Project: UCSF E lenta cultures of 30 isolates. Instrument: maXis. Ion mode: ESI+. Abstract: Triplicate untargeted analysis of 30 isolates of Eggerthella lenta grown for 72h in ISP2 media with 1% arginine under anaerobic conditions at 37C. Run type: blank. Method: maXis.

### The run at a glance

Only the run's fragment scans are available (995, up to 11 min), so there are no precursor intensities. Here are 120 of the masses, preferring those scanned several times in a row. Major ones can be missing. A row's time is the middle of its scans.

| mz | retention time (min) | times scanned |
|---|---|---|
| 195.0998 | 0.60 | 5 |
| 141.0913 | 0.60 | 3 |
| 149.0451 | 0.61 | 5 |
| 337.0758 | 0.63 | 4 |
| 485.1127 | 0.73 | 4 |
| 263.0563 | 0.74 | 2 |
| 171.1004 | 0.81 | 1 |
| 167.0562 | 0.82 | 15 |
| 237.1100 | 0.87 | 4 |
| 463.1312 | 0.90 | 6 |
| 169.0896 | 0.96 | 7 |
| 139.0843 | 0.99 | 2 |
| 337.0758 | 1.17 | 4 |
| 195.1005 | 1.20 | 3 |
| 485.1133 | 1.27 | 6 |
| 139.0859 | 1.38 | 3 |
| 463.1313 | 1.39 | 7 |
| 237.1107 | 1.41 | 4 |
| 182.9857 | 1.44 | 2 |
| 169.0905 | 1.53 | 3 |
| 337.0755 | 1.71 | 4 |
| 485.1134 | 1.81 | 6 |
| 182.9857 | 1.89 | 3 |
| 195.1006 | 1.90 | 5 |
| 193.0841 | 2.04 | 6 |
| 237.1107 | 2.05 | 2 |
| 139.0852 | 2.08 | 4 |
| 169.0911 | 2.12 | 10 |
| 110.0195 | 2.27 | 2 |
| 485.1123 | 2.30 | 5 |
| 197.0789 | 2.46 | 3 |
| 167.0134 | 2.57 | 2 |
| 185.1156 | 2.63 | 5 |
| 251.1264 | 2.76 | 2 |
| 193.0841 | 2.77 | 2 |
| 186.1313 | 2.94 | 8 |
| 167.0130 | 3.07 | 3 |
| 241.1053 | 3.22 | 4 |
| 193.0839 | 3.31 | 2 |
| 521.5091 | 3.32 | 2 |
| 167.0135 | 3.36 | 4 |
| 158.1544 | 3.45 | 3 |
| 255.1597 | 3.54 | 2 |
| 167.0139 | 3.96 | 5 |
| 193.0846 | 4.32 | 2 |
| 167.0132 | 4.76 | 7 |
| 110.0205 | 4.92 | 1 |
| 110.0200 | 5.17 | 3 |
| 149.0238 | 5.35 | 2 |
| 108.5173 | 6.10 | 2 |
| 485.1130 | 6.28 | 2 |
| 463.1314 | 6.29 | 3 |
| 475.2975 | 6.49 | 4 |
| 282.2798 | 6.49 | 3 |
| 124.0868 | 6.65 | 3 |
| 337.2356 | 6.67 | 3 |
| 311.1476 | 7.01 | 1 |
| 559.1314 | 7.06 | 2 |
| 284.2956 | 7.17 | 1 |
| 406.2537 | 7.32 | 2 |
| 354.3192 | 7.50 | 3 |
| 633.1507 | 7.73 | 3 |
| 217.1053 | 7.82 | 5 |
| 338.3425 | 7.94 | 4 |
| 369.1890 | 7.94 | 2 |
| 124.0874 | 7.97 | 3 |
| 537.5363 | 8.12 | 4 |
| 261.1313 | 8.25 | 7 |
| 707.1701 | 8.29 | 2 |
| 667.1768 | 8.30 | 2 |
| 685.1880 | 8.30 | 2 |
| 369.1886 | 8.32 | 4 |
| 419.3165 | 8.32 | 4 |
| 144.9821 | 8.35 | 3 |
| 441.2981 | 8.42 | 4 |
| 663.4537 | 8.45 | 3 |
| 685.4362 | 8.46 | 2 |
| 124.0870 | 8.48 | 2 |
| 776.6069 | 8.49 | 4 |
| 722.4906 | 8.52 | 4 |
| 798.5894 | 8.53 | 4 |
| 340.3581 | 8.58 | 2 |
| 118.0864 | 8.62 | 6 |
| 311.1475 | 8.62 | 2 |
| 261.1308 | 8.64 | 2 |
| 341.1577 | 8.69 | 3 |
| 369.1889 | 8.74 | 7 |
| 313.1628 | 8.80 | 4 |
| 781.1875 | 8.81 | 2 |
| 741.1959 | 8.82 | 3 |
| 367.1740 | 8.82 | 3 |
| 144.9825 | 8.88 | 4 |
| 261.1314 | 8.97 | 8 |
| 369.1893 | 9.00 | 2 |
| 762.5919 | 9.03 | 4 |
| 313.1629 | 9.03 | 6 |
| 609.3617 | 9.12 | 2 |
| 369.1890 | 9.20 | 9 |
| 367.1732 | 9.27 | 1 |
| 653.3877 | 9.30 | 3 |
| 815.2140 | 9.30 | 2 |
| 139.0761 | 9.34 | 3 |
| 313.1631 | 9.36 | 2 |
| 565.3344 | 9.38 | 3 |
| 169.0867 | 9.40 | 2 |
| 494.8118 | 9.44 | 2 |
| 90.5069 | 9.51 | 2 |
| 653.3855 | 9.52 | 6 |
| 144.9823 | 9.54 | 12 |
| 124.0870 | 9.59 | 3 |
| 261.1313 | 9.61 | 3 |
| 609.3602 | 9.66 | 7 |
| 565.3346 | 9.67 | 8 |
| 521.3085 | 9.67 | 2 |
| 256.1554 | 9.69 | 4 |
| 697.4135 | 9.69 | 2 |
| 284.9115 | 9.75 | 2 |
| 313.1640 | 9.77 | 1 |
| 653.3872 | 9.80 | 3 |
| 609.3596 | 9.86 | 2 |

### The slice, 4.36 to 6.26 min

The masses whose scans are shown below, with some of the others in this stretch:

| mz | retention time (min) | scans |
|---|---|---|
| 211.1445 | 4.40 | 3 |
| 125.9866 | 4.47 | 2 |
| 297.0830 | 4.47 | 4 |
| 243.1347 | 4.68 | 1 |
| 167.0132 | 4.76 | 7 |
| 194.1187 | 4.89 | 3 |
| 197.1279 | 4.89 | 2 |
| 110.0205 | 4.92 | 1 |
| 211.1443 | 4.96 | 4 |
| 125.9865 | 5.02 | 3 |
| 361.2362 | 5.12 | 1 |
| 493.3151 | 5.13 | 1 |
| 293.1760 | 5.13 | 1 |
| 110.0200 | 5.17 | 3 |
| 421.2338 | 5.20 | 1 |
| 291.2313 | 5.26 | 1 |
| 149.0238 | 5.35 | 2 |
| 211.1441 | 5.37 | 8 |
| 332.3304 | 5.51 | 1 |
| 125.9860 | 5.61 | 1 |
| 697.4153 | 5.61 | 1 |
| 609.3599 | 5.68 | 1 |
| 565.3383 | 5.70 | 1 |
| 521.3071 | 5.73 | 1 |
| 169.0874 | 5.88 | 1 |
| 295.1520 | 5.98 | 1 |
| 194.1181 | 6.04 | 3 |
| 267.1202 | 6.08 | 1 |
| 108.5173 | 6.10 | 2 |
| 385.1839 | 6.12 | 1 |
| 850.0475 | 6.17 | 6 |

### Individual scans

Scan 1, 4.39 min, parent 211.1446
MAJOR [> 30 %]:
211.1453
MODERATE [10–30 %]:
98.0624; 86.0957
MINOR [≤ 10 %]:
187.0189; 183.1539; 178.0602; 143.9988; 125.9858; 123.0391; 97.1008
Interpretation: Ion C11H19N2O2+, likely [M+H]+ of C11H18N2O2; structure open.

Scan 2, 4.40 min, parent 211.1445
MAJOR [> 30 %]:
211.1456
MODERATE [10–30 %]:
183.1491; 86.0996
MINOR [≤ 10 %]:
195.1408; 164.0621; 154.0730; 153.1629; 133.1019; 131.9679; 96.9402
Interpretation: Ion formula C11H19N2O2+; adduct and structure open.

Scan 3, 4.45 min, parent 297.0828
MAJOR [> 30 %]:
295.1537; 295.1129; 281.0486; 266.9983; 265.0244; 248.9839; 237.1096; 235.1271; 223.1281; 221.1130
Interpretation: Likely siloxane background ion. This scan alone may not settle the call.

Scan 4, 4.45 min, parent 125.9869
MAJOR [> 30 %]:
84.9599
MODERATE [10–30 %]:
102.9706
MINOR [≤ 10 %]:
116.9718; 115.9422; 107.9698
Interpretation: Probably not a sample metabolite as such: calcium adduct ion, CaC3H4NO2+. This scan alone may not settle the call.

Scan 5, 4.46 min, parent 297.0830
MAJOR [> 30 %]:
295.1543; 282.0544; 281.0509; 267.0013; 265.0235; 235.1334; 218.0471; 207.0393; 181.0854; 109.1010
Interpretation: Likely siloxane background ion. This scan alone may not settle the call.

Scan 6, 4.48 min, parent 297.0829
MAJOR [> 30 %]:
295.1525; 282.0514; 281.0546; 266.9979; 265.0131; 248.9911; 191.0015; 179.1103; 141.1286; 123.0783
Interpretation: Likely siloxane background ion. This scan alone may not settle the call.

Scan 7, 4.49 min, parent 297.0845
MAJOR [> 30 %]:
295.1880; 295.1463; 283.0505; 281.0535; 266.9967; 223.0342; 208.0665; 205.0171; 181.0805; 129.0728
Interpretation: Likely siloxane background ion. This scan alone may not settle the call.

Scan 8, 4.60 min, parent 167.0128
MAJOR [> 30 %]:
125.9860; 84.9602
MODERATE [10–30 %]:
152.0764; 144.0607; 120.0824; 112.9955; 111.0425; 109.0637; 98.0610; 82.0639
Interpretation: Likely inorganic or metal-containing ion. This scan alone may not settle the call.

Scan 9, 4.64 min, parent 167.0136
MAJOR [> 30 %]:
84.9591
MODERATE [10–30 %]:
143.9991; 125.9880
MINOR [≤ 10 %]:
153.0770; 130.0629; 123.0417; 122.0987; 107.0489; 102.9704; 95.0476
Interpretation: Likely inorganic or metal-containing ion.

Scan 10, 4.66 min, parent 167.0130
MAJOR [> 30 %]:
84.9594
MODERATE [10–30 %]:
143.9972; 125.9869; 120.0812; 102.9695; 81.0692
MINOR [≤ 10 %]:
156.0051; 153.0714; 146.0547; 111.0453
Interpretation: Likely inorganic or metal-containing ion.

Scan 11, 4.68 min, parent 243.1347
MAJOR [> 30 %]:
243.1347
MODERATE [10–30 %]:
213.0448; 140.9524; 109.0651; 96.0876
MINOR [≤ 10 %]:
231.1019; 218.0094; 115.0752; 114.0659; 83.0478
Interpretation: No formula scored well. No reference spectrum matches.

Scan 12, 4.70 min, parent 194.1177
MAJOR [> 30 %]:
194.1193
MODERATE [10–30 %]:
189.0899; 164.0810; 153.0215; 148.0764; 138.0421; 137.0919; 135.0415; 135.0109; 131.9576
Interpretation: Ion C11H16NO2+, likely [M+H]+ of C11H15NO2; structure open.

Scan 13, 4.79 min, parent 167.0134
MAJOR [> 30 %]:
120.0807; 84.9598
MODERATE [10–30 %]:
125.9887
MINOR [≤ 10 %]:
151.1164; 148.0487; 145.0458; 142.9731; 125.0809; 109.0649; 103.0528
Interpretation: Best ion formula, uncertain: C5H9Cl2N2+. Another ion of the same compound would help confirm this.
Peak formulas, by exact mass:
m/z 84.9598 CH3Cl2+ loss of C4H6N2

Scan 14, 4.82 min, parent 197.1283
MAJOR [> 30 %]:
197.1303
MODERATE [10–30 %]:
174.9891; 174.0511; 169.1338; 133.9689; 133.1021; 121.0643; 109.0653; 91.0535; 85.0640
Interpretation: Best ion formula, uncertain: C10H17N2O2+.

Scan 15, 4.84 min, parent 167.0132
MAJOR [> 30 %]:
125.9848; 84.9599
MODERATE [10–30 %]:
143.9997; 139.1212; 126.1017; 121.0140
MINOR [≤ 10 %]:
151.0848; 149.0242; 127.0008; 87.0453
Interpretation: Probably not a sample metabolite as such: calcium adduct ion, CaC5H7N2O2+. This scan alone may not settle the call.

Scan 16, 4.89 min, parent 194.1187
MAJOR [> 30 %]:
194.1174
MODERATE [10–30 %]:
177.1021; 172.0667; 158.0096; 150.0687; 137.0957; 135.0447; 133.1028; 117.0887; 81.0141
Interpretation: Ion formula C11H16NO2+; adduct and structure open. This scan alone may not settle the call.

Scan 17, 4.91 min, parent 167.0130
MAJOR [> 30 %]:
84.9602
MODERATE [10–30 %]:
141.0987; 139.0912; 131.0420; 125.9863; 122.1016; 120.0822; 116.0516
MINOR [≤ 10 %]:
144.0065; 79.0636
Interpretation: Probably not a sample metabolite as such: calcium adduct ion, CaC5H7N2O2+. This scan alone may not settle the call.

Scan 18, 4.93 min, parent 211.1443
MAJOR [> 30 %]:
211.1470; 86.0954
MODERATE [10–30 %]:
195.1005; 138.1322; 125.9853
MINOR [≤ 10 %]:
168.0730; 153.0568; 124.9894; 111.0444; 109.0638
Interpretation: No formula scored well. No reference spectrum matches.

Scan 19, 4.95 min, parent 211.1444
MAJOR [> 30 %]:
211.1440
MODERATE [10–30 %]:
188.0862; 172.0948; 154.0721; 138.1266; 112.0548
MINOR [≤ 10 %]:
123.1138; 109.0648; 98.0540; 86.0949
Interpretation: Best ion formula, uncertain: C11H19N2O2+.

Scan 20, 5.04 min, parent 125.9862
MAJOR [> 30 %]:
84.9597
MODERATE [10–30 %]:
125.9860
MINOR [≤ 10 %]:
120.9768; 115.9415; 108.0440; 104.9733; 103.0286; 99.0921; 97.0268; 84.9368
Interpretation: Likely inorganic or metal-containing ion.

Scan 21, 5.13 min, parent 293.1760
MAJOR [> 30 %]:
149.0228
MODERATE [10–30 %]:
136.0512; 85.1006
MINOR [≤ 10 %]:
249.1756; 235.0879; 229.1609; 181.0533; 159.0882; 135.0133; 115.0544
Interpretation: Ion C17H25O4+, likely [M+H]+ of C17H24O4; structure open.
Peak formulas, by exact mass:
m/z 149.0228 C8H5O3+
m/z 136.0512 C8H8O2+•
m/z 115.0544 C9H7+
m/z 85.1006 C6H13+

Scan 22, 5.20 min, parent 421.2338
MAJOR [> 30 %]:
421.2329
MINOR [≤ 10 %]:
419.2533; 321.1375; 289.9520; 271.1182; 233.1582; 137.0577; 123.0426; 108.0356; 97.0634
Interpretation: Best ion formula, uncertain: C18H39NaO7P+. This scan alone may not settle the call.

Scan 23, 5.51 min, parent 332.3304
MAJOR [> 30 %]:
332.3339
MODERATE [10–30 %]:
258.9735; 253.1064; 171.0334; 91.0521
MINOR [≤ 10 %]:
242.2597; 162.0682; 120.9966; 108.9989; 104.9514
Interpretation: Best ion formula, uncertain: C23H42N+. This scan alone may not settle the call.

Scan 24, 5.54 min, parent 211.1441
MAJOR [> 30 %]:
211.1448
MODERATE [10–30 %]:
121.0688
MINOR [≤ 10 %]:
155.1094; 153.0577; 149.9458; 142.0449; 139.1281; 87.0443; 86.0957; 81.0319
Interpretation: Best ion formula, uncertain: C11H19N2O2+.

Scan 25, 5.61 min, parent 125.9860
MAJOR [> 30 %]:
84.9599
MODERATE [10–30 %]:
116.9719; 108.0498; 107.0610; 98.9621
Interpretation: Likely inorganic or metal-containing ion.

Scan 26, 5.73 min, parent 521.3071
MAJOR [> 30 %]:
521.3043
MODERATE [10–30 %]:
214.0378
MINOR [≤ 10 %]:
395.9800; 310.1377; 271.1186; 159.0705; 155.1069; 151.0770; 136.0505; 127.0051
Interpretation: Likely siloxane background ion. This scan alone may not settle the call.

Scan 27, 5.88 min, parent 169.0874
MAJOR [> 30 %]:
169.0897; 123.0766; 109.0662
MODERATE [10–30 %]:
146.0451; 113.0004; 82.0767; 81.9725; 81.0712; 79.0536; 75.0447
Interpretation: Mass differences fit C2H4O2 to 109.0662. Low-mass fragments fit 75.0447 C3H7O2+. No formula scored well. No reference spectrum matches.

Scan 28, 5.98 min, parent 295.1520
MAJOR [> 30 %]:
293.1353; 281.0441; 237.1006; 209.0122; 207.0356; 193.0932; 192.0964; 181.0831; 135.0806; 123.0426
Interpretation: No formula scored well. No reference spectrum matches.

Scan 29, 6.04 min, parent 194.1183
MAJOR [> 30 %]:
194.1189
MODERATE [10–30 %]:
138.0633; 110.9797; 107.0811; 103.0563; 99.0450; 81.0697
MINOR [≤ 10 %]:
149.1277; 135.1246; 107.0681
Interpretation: Best ion formula, uncertain: C11H16NO2+.

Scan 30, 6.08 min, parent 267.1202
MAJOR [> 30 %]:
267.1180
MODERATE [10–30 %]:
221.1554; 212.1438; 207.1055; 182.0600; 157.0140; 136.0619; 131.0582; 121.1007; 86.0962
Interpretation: Low-mass fragments fit 121.1007 C9H13+, 86.0962 C5H12N+. Often a marker: 86.0962 (leucine or isoleucine immonium); isomers are possible. No formula scored well. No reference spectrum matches.

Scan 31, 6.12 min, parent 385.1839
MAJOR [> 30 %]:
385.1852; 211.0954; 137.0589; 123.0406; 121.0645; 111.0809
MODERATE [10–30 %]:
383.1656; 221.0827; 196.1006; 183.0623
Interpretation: Likely siloxane background ion. This scan alone may not settle the call.

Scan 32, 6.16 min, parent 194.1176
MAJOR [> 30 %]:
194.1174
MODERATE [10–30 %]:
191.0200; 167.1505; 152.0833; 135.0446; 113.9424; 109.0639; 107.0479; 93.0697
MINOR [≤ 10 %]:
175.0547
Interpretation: Ion C11H16NO2+, likely [M+H]+ of C11H15NO2; structure open.

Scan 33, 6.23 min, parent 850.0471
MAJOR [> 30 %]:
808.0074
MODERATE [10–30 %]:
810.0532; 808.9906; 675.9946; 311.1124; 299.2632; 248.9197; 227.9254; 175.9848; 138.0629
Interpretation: No formula scored well. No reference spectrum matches.

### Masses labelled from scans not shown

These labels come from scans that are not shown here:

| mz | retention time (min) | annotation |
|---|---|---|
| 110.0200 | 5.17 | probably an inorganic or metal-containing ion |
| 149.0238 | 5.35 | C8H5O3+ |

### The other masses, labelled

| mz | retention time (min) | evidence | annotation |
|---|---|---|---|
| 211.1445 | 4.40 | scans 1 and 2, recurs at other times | probably C11H18N2O2 [M+H]+ (perhaps background, or a peak's tail) |
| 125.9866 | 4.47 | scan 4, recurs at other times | probably a calcium adduct ion (perhaps background, or a peak's tail) |
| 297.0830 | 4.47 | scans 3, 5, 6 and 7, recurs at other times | probably a siloxane background ion (perhaps background, or a peak's tail) |
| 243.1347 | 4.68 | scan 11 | unassigned |
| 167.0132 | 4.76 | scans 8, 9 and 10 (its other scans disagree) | probably an inorganic or metal-containing ion |
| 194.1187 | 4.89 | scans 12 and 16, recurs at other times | probably C11H15NO2 [M+H]+ (perhaps background, or a peak's tail) |
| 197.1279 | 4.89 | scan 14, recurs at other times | tentatively C10H17N2O2+ (perhaps background, or a peak's tail) |
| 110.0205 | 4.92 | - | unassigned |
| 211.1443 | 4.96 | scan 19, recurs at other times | tentatively C11H19N2O2+ (perhaps background, or a peak's tail) |
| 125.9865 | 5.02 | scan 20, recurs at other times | probably an inorganic or metal-containing ion (perhaps background, or a peak's tail) |
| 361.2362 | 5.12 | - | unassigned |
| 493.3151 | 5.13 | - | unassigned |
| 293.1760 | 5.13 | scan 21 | probably C17H24O4 [M+H]+ |
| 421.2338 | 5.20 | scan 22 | tentatively C18H39NaO7P+ |
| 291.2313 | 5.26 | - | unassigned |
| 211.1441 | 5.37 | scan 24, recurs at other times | tentatively C11H19N2O2+ (perhaps background, or a peak's tail) |
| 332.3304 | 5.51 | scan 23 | tentatively C23H42N+ |
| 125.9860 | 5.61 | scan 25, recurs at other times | probably an inorganic or metal-containing ion (perhaps background, or a peak's tail) |
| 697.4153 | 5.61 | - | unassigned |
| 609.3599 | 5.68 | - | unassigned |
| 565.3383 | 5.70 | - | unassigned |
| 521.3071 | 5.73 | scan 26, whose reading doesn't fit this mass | unassigned |
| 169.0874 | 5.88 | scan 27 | unassigned |
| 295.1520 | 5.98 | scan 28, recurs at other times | unassigned (perhaps background, or a peak's tail) |
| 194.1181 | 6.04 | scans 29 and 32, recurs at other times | probably C11H15NO2 [M+H]+ (perhaps background, or a peak's tail) |
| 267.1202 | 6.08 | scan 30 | unassigned |
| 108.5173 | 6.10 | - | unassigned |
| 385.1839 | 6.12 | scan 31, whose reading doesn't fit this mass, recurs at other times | unassigned (perhaps background, or a peak's tail) |
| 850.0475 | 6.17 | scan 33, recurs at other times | unassigned (perhaps background, or a peak's tail) |